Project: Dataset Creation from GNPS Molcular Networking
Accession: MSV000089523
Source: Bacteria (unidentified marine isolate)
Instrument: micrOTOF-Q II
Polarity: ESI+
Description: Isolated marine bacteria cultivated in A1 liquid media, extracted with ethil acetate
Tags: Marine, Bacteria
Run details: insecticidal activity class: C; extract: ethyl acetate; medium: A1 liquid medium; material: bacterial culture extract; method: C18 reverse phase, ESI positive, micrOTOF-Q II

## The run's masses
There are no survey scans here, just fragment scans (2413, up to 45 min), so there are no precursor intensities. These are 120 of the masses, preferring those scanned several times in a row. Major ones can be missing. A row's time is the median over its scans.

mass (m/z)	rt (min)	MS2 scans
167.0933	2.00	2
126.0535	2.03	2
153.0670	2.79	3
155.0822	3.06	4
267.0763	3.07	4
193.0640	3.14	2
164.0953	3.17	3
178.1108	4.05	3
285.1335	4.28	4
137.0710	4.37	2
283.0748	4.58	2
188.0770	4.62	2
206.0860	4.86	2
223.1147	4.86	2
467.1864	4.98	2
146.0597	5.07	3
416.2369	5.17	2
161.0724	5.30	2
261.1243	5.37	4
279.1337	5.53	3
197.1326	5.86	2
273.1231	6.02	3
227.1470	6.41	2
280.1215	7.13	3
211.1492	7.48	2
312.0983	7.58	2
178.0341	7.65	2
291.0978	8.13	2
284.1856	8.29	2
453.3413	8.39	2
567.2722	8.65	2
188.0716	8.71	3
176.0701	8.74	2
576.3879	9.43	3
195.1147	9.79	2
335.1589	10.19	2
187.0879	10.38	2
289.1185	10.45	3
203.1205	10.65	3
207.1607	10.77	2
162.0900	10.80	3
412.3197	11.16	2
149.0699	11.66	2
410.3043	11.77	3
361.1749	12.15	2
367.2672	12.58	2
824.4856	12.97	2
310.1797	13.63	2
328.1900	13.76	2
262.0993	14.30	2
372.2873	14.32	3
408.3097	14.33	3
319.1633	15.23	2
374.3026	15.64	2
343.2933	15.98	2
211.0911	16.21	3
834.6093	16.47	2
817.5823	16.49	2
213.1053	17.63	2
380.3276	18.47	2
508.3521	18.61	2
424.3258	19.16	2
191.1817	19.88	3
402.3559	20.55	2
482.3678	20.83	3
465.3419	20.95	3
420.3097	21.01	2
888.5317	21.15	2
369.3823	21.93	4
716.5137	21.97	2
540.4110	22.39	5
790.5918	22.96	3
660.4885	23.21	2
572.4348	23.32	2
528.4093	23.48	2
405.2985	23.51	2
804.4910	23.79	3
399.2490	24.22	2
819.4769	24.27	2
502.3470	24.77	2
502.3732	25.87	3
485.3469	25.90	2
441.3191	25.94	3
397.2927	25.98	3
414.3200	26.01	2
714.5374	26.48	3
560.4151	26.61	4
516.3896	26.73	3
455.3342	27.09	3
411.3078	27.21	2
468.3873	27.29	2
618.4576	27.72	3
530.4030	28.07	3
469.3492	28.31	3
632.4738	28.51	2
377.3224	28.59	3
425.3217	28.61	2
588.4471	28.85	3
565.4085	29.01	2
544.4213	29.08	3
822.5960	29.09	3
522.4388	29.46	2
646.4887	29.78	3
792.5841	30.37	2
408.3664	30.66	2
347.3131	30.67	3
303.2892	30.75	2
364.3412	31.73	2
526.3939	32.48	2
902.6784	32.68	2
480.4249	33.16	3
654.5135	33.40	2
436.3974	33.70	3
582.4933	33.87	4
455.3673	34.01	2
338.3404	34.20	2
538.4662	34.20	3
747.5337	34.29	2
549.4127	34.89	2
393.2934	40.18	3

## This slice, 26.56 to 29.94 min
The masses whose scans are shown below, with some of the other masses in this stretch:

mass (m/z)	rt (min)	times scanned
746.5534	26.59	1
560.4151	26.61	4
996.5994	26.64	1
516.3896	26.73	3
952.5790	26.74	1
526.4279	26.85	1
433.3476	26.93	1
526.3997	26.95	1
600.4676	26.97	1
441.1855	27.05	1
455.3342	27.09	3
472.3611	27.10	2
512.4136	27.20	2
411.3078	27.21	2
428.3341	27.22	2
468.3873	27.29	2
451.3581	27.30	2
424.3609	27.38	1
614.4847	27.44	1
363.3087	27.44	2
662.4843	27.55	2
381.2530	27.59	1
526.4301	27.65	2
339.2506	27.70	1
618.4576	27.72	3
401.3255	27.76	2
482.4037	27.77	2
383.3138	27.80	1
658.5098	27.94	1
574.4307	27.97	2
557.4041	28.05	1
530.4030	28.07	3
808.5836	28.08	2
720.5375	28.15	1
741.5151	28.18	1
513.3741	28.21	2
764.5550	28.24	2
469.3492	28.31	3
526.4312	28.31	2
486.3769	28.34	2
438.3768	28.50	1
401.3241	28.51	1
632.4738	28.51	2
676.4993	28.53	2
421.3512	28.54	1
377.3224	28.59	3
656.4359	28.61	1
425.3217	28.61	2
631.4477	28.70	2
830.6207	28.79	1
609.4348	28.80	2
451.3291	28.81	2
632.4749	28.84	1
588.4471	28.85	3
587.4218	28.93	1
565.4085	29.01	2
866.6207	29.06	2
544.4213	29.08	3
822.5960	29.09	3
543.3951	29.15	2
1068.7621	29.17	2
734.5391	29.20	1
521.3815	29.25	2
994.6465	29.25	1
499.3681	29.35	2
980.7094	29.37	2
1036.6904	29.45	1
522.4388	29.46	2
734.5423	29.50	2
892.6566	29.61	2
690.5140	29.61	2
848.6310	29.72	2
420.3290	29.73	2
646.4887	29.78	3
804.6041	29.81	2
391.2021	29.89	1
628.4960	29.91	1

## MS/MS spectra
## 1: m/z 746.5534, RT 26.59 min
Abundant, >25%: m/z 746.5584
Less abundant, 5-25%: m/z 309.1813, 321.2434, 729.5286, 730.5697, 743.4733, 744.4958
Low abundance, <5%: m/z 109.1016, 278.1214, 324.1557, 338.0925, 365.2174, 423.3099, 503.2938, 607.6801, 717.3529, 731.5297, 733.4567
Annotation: Neutral losses: NH3 to 729.5286. Small ions: 109.1016 C8H13+. Formula: undetermined. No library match.

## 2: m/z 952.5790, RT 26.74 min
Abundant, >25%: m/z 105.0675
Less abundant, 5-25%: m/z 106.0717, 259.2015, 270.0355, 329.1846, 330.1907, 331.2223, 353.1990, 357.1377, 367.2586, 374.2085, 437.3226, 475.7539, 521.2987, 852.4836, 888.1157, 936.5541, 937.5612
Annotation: Formula: undetermined. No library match.

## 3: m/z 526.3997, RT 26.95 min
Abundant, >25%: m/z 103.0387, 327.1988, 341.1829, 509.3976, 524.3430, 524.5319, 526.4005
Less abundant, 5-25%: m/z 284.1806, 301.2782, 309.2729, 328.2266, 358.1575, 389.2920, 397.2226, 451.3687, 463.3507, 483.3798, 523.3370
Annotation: Neutral losses: C2H5NO2 to 451.3687. Formula: undetermined. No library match.

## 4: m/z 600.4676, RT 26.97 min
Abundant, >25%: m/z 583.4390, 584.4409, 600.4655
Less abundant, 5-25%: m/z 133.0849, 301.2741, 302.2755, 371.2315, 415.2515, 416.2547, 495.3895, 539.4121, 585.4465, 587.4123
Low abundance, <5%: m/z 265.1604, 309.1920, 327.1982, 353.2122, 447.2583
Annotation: The ion is C30H66NO10+. Class: Organooxygen compounds.
Assigned peaks:
- 600.4655 C30H66NO10+ (precursor)
- 583.4390 C30H63O10+ (loss of NH3)
- 539.4121 C28H59O9+ (loss of C2H7NO)
- 495.3895 C26H55O8+
- 415.2515 C18H39O10+
- 301.2741 C18H37O3+
- 133.0849 C6H13O3+

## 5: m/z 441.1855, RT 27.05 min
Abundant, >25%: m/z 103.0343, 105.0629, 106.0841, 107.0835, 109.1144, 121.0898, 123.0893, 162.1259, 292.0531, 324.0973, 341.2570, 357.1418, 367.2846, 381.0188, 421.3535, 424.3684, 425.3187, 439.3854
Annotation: Small ions: 106.0841 C4H12NO2+. Formula: undetermined. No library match.

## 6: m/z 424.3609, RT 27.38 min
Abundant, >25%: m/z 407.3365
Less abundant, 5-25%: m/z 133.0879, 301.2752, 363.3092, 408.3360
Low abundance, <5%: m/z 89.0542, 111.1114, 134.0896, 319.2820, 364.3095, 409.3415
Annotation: The ion is C22H50NO6+. Class: Organooxygen compounds.
Assigned peaks:
- 407.3365 C22H47O6+ (loss of NH3)
- 363.3092 C20H43O5+ (loss of C2H7NO)

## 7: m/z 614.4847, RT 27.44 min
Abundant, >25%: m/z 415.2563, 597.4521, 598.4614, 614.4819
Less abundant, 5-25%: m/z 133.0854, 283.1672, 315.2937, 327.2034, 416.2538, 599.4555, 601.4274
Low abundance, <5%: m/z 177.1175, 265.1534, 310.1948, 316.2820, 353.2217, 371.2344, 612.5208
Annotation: Ion C31H68NO10+, likely [M+NH4]+ of C31H64O10; structure open. Class: Organooxygen compounds.
Assigned peaks:
- 614.4819 C31H68NO10+ (precursor)
- 597.4521 C31H65O10+ (loss of NH3)
- 415.2563 C18H39O10+
- 316.2820 C18H38NO3+
- 283.1672 C19H23O2+
- 133.0854 C6H13O3+

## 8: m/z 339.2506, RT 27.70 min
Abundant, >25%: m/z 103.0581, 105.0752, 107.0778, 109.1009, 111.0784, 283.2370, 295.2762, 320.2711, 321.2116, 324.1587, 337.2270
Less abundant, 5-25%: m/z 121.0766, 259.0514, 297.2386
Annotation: Best ion formula, uncertain: C20H35O4+. Possibly formed in the source.

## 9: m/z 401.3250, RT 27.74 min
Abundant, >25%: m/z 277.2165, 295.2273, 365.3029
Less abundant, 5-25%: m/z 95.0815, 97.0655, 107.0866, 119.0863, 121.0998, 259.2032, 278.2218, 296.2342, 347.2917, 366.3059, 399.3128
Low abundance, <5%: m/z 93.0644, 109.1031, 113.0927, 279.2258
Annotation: Neutral losses: 2 H2O to 365.3029. Small ions: 107.0866 C8H11+. Formula: undetermined. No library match.

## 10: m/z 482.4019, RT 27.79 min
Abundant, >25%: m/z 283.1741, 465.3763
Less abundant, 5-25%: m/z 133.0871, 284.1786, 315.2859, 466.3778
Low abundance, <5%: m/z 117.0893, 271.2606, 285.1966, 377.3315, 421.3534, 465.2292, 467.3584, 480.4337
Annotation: Ion C25H56NO7+, likely [M+NH4]+ of C25H52O7; structure open.
Assigned peaks:
- 465.3763 C25H53O7+ (loss of NH3)
- 421.3534 C23H49O6+ (loss of C2H7NO)
- 283.1741 C12H27O7+

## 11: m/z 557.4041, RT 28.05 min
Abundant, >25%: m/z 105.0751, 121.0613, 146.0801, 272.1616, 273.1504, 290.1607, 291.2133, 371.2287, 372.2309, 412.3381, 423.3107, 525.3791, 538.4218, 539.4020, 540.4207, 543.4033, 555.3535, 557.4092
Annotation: Neutral losses: CH4O to 525.3791. Small ions: 146.0801 C6H12NO3+. Formula: undetermined. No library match.

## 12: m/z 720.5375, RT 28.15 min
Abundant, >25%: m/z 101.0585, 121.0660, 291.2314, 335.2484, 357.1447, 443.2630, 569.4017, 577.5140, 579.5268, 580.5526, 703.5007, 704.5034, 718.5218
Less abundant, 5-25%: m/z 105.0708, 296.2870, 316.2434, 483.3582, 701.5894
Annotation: Ranked ion formulas (unconfirmed): C42H74NO8+ 0.17. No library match.

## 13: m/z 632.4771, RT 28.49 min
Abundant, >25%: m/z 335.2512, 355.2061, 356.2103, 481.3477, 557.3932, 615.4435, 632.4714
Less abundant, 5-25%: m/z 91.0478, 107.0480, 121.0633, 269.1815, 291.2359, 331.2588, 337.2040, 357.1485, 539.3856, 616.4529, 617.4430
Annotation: Neutral losses: NH3 to 615.4435. Formula: undetermined. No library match.

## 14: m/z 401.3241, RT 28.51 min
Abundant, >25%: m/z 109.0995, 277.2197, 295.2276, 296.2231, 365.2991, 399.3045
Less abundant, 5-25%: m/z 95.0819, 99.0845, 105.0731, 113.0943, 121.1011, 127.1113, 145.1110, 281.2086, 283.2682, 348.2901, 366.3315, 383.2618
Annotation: Neutral losses: 2 H2O to 365.2991. Small ions: 121.1011 C9H13+. Formula: undetermined. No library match.

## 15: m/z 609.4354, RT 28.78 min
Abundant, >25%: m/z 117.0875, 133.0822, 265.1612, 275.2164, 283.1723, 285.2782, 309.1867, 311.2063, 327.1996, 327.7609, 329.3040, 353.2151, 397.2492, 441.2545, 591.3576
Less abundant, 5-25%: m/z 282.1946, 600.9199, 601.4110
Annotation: Reads as siloxane background ion. A better scan would help confirm this.

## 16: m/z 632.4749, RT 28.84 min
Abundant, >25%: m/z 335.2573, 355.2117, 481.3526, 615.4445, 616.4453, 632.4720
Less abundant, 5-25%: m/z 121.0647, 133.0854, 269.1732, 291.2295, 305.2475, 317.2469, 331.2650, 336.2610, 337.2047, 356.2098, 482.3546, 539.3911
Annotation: Best ion formula, uncertain: C34H66NO9+.
Assigned peaks:
- 632.4720 C34H66NO9+ (precursor)
- 615.4445 C34H63O9+ (loss of NH3)
- 539.3911 C31H55O7+
- 335.2573 C21H35O3+
- 331.2650 C22H35O2+
- 317.2469 C21H33O2+
- 305.2475 C20H33O2+
- 291.2295 C19H31O2+
- 269.1732 C15H25O4+
- 121.0647 C8H9O+

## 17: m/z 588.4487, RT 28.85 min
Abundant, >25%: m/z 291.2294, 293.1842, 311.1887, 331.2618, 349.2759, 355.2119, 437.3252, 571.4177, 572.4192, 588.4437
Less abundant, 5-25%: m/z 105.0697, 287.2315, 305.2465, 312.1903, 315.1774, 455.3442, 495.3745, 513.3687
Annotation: Best ion formula, uncertain: C32H62NO8+.
Assigned peaks:
- 588.4437 C32H62NO8+ (precursor)
- 571.4177 C32H59O8+ (loss of NH3)
- 315.1774 C16H27O6+
- 305.2465 C20H33O2+
- 291.2294 C19H31O2+
- 105.0697 C8H9+

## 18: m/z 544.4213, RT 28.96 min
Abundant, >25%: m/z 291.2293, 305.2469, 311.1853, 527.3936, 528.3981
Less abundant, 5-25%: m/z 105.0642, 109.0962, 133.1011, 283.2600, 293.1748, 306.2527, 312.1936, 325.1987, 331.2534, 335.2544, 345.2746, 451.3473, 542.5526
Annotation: Ion C30H58NO7+, likely [M+NH4]+ of C30H54O7; structure open. Some main peaks are unassigned, so the spectrum may be mixed.

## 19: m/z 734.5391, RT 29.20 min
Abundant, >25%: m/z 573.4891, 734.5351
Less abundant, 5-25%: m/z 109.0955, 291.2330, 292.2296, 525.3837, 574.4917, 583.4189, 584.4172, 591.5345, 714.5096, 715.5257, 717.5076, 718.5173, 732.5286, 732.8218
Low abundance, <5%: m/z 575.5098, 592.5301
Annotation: Neutral losses: NH3 to 717.5076. Formula: undetermined. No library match.

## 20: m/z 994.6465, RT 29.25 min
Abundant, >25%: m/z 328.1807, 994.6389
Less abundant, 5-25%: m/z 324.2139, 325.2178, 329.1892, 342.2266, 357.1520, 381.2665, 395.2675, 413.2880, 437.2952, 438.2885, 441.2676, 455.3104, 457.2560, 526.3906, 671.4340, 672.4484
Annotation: Best ion formula, uncertain: C50H88N7O13+. Class: Peptidomimetics.
Possible structures for C50H87N7O13 [M+H]+ (probability):
- CCCCCCCCCC1CC(=O)NC(CCC(=O)O)C(=O)NC(CC(C)C)C(=O)NC(CC(C)C)C(=O)NC(C(C)C)C(=O)NC(CC(=O)O)C(=O)NC(CC(C)C)C(=O)NC(CC(C)C)C(=O)O1: 10%
- CCC(C)CCCCCCC1CC(=O)NC(CCC(=O)O)C(=O)NC(CC(C)C)C(=O)NC(CC(C)C)C(=O)NC(C(C)C)C(=O)NC(CC(=O)O)C(=O)NC(CC(C)C)C(=O)NC(C(C)C)C(=O)O1: 6%
- Lipopeptide NO, CC(C)CCCCCCC1CC(=O)NC(CCC(=O)O)C(=O)NC(CC(C)C)C(=O)NC(CC(C)C)C(=O)NC(C(C)C)C(=O)NC(CC(=O)O)C(=O)NC(CC(C)C)C(=O)NC(CC(C)C)C(=O)O1: 5%
- something else: 79%

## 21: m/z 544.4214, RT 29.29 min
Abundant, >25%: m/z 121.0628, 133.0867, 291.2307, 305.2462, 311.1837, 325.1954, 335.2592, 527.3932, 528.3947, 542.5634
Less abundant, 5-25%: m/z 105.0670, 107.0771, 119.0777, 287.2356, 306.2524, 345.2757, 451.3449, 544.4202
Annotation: Ion C30H58NO7+, likely [M+NH4]+ of C30H54O7; structure open.

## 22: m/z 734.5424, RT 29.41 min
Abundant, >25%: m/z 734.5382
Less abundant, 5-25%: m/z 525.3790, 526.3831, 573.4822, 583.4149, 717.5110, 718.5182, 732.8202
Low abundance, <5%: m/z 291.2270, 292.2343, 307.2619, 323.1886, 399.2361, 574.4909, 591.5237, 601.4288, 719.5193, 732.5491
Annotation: Neutral losses: NH3 to 717.5110. Formula: undetermined. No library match.

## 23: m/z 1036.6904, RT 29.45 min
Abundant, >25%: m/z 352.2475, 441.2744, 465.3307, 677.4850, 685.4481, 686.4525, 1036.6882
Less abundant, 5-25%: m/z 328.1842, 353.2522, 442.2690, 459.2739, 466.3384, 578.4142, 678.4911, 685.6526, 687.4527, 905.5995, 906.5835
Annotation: Ion C53H94N7O13+, likely [M+H]+ of C53H93N7O13; structure open. Class: Peptidomimetics.
Possible structures for C53H93N7O13 [M+H]+ (probability):
- Surfactin C, CC(C)CCCCCCCCCC1CC(O)=NC(CCC(=O)O)C(O)=NC(CC(C)C)C(O)=NC(CC(C)C)C(O)=NC(C(C)C)C(O)=NC(CC(=O)O)C(O)=NC(CC(C)C)C(O)=NC(CC(C)C)C(=O)O1: 12%
- CC(C)CCCCCCCCCCC1OC(=O)C(CC(C)C)NC(=O)C(CC(C)C)NC(=O)C(CC(=O)O)NC(=O)C(C(C)C)NC(=O)C(CC(C)C)NC(=O)C(CC(C)C)NC(=O)C(CCC(=O)O)NC1=O: 7%
- CCC(C)CCCCCCCCC1CC(O)=NC(CCC(=O)O)C(O)=NC(CC(C)C)C(O)=NC(CC(C)C)C(O)=NC(C(C)C)C(O)=NC(CC(=O)O)C(O)=NC(CC(C)C)C(O)=NC(CC(C)C)C(=O)O1: 6%
- something else: 75%

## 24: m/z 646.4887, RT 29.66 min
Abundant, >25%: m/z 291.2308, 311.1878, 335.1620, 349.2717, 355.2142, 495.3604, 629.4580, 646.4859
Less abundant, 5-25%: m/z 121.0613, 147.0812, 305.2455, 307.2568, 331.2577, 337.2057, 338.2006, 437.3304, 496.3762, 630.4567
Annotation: Neutral losses: NH3 to 629.4580. Formula: undetermined. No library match.

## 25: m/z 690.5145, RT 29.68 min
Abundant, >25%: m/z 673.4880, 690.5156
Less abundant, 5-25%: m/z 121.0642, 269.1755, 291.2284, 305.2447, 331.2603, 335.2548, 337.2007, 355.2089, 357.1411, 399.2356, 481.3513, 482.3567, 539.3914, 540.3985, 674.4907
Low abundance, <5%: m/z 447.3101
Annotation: Best ion formula, uncertain: C37H72NO10+.
Assigned peaks:
- 690.5156 C37H72NO10+ (precursor)
- 673.4880 C37H69O10+ (loss of NH3)
- 355.2089 C19H31O6+
- 337.2007 C19H29O5+
- 335.2548 C21H35O3+
- 331.2603 C22H35O2+
- 305.2447 C20H33O2+
- 291.2284 C19H31O2+
- 269.1755 C15H25O4+
- 121.0642 C8H9O+

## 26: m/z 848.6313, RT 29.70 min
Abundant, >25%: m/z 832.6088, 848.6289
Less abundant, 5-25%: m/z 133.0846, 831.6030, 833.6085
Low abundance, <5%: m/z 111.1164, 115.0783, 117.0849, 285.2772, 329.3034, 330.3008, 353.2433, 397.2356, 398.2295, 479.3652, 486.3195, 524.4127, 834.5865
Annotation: Neutral losses: NH3 to 831.6030. Small ions: 111.1164 C8H15+. Formula: undetermined. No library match.

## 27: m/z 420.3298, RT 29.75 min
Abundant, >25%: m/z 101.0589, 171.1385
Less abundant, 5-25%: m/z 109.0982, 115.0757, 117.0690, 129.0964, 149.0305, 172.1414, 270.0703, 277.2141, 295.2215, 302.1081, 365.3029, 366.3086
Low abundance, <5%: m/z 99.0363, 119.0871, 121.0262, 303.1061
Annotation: Likely Triethylene glycol bis(2-ethylhexanoate), CCCCC(CC)C(=O)OCCOCCOCCOC(=O)C(CC)CCCC or a close isomer (C22H42O6, [M+NH4]+).
Possible structures for C22H42O6 [M+NH4]+ (probability):
- Triethylene glycol bis(2-ethylhexanoate), CCCCC(CC)C(=O)OCCOCCOCCOC(=O)C(CC)CCCC: 43%
- 2-[2-(2-octanoyloxyethoxy)ethoxy]ethyl octanoate, CCCCCCCC(=O)OCCOCCOCCOC(=O)CCCCCCC: 5%
- something else: 52%
Assigned peaks:
- 171.1385 C10H19O2+
- 121.0262 C7H5O2+
- 117.0690 C9H9+
- 115.0757 C6H11O2+
- 101.0589 C5H9O2+

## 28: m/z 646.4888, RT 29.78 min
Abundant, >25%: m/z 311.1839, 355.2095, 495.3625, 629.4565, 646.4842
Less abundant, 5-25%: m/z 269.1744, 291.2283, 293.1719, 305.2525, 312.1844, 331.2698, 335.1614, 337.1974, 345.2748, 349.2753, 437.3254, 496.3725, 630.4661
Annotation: Best ion formula, uncertain: C35H68NO9+.
Assigned peaks:
- 646.4842 C35H68NO9+ (precursor)
- 629.4565 C35H65O9+ (loss of NH3)
- 355.2095 C19H31O6+
- 345.2748 C23H37O2+
- 311.1839 C17H27O5+
- 293.1719 C17H25O4+
- 291.2283 C19H31O2+
- 269.1744 C15H25O4+

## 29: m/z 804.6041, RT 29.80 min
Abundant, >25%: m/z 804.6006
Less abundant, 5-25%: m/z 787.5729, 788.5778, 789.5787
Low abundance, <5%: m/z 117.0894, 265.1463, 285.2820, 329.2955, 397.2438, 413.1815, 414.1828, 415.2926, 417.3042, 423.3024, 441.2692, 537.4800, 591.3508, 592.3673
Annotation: Best ion formula, uncertain: C40H86NO14+. A better scan would help confirm this.
Assigned peaks:
- 804.6006 C40H86NO14+ (precursor)
- 788.5778 C39H82NO14+ (loss of CH4)
- 787.5729 C40H83O14+ (loss of NH3)
- 591.3508 C26H55O14+
- 441.2692 C20H41O10+
- 423.3024 C32H39+
- 397.2438 C18H37O9+
- 117.0894 C6H13O2+

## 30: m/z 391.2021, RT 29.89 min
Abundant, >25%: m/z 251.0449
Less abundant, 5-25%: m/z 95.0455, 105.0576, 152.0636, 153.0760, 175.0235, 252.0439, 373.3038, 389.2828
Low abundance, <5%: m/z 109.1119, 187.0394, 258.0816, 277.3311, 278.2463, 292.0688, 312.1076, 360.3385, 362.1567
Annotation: [M+H]+ of C22H31O4P; a weak lead is Isodecyl diphenyl phosphate, CC(C)CCCCCCCOP(=O)(Oc1ccccc1)Oc1ccccc1 or something close to it. A better scan would help confirm this.
Possible structures for C22H31O4P [M+H]+ (probability):
- Isodecyl diphenyl phosphate, CC(C)CCCCCCCOP(=O)(Oc1ccccc1)Oc1ccccc1: 35%
- decyl diphenyl phosphate, CCCCCCCCCCOP(=O)(Oc1ccccc1)Oc1ccccc1: 12%
- 3,7-dimethyloctyl diphenyl phosphate, CC(C)CCCC(C)CCOP(=O)(Oc1ccccc1)Oc1ccccc1: 11%
- diphenyl 2-propylheptyl phosphate, CCCCCC(CCC)COP(=O)(Oc1ccccc1)Oc1ccccc1: 3%
- something else: 39%
Assigned peaks:
- 251.0449 C12H12O4P+

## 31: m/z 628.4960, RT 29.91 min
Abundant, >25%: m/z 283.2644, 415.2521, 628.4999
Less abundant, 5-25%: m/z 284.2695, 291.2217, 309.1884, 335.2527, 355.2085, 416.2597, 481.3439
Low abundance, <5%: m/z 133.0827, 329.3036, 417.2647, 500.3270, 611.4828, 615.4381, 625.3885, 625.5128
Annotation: Ion C32H70NO10+, likely [M+NH4]+ of C32H66O10; structure open. A better scan would help confirm this.
Possible structures for C32H66O10 [M+NH4]+ (probability):
- CCCCCCCCCCCCCCOCCOCCOCCOCCOCCOCCOCCOCCOCCO: 31%
- CCCCCCCCCCCCC(C)OCCOCCOCCOCCOCCOCCOCCOCCOCCO (in silico): 3%
- something else: 66%
Assigned peaks:
- 628.4999 C32H70NO10+ (precursor)
- 415.2521 C18H39O10+
- 335.2527 C21H35O3+
- 309.1884 C14H29O7+
- 283.2644 C18H35O2+

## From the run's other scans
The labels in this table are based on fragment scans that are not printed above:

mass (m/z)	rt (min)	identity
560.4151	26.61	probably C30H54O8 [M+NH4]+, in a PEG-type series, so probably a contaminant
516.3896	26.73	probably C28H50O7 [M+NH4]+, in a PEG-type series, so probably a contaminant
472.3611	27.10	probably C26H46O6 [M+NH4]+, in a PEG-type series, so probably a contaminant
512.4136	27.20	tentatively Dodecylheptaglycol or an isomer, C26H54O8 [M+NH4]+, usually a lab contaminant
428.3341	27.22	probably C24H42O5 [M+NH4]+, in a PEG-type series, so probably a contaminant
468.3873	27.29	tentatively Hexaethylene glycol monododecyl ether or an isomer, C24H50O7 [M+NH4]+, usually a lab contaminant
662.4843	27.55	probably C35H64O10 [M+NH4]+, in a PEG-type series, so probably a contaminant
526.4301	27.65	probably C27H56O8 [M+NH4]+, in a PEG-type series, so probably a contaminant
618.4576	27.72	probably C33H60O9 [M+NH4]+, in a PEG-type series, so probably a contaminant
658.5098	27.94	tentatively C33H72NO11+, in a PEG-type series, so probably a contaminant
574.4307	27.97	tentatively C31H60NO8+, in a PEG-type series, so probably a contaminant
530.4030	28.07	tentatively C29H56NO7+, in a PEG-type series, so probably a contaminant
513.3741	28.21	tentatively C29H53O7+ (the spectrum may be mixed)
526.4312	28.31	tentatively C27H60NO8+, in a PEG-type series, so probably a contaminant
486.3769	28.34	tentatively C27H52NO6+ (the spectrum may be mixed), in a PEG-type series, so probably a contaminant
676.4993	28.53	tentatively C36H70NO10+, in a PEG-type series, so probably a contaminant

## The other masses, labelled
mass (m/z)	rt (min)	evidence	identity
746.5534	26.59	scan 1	no label
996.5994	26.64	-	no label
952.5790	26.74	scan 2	no label
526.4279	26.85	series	likely an ethoxylated polymer, one of a series with steps of C2H4O
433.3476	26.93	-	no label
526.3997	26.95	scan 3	no label
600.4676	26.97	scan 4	C30H66NO10+, in a PEG-type series, so probably a contaminant
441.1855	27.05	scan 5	no label
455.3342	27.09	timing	probably [M+H]+ of the molecule that gives 472.3611 (C26H46O6), in a PEG-type series, so probably a contaminant
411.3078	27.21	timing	probably [M+H]+ of the molecule that gives 428.3341 (C24H42O5), in a PEG-type series, so probably a contaminant
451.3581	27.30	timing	probably [M+H]+ of the molecule that gives 468.3873 (tentatively Hexaethylene glycol monododecyl ether or an isomer), usually a lab contaminant
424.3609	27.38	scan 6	C22H50NO6+
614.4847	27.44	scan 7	probably C31H64O10 [M+NH4]+, in a PEG-type series, so probably a contaminant
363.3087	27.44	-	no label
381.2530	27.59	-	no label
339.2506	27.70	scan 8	tentatively C20H35O4+
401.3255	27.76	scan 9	no label
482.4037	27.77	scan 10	probably C25H52O7 [M+NH4]+, in a PEG-type series, so probably a contaminant
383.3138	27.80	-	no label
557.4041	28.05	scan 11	no label
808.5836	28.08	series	likely an ethoxylated polymer, one of a series with steps of C2H4O
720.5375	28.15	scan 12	no label
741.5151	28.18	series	likely an ethoxylated polymer, one of a series with steps of C2H4O
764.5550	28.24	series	likely an ethoxylated polymer, one of a series with steps of C2H4O
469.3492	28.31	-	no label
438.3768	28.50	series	likely an ethoxylated polymer, one of a series with steps of C2H4O
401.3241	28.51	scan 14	no label
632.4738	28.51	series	likely an ethoxylated polymer, one of a series with steps of C2H4O
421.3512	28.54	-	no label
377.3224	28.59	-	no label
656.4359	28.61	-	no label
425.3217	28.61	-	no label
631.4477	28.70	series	likely an ethoxylated polymer, one of a series with steps of C2H4O
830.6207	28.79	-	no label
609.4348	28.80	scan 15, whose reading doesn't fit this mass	likely an ethoxylated polymer, one of a series with steps of C2H4O
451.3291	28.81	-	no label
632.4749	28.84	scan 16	tentatively C34H66NO9+, in a PEG-type series, so probably a contaminant
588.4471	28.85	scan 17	tentatively C32H62NO8+, in a PEG-type series, so probably a contaminant
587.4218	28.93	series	likely an ethoxylated polymer, one of a series with steps of C2H4O
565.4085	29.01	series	likely an ethoxylated polymer, one of a series with steps of C2H4O
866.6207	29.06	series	likely an ethoxylated polymer, one of a series with steps of C2H4O
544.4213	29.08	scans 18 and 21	probably C30H54O7 [M+NH4]+ (the spectrum may be mixed), in a PEG-type series, so probably a contaminant
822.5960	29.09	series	likely an ethoxylated polymer, one of a series with steps of C2H4O
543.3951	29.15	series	likely an ethoxylated polymer, one of a series with steps of C2H4O
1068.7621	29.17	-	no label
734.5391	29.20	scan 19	no label
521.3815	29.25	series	likely an ethoxylated polymer, one of a series with steps of C2H4O
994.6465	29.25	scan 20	tentatively C50H88N7O13+
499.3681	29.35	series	likely an ethoxylated polymer, one of a series with steps of C2H4O
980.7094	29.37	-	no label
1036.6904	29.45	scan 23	probably C53H93N7O13 [M+H]+
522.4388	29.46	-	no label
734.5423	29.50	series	likely an ethoxylated polymer, one of a series with steps of C2H4O
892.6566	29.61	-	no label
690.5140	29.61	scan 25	tentatively C37H72NO10+, in a PEG-type series, so probably a contaminant
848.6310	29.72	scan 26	no label
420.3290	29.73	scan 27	likely Triethylene glycol bis(2-ethylhexanoate) or an isomer, C22H42O6 [M+NH4]+, usually a lab contaminant
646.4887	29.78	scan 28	tentatively C35H68NO9+, in a PEG-type series, so probably a contaminant
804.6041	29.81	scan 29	tentatively C40H86NO14+
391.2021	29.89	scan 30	tentatively Isodecyl diphenyl phosphate or an isomer, C22H31O4P [M+H]+, usually a lab contaminant
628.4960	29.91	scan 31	probably C32H66O10 [M+NH4]+, in a PEG-type series, so probably a contaminant

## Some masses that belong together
- At 27.10 min, 2 masses probably come from one molecule, C26H46O6, in a PEG-type series, so probably a contaminant: 472.3611 [M+NH4]+ and 455.3342 [M+H]+.
- At 27.22 min, 2 masses probably come from one molecule, C24H42O5, in a PEG-type series, so probably a contaminant: 428.3341 [M+NH4]+ and 411.3078 [M+H]+.
- At 27.29 min, 2 masses probably come from one molecule, tentatively Hexaethylene glycol monododecyl ether or an isomer (C24H50O7), usually a lab contaminant: 468.3873 [M+NH4]+ and 451.3581 [M+H]+.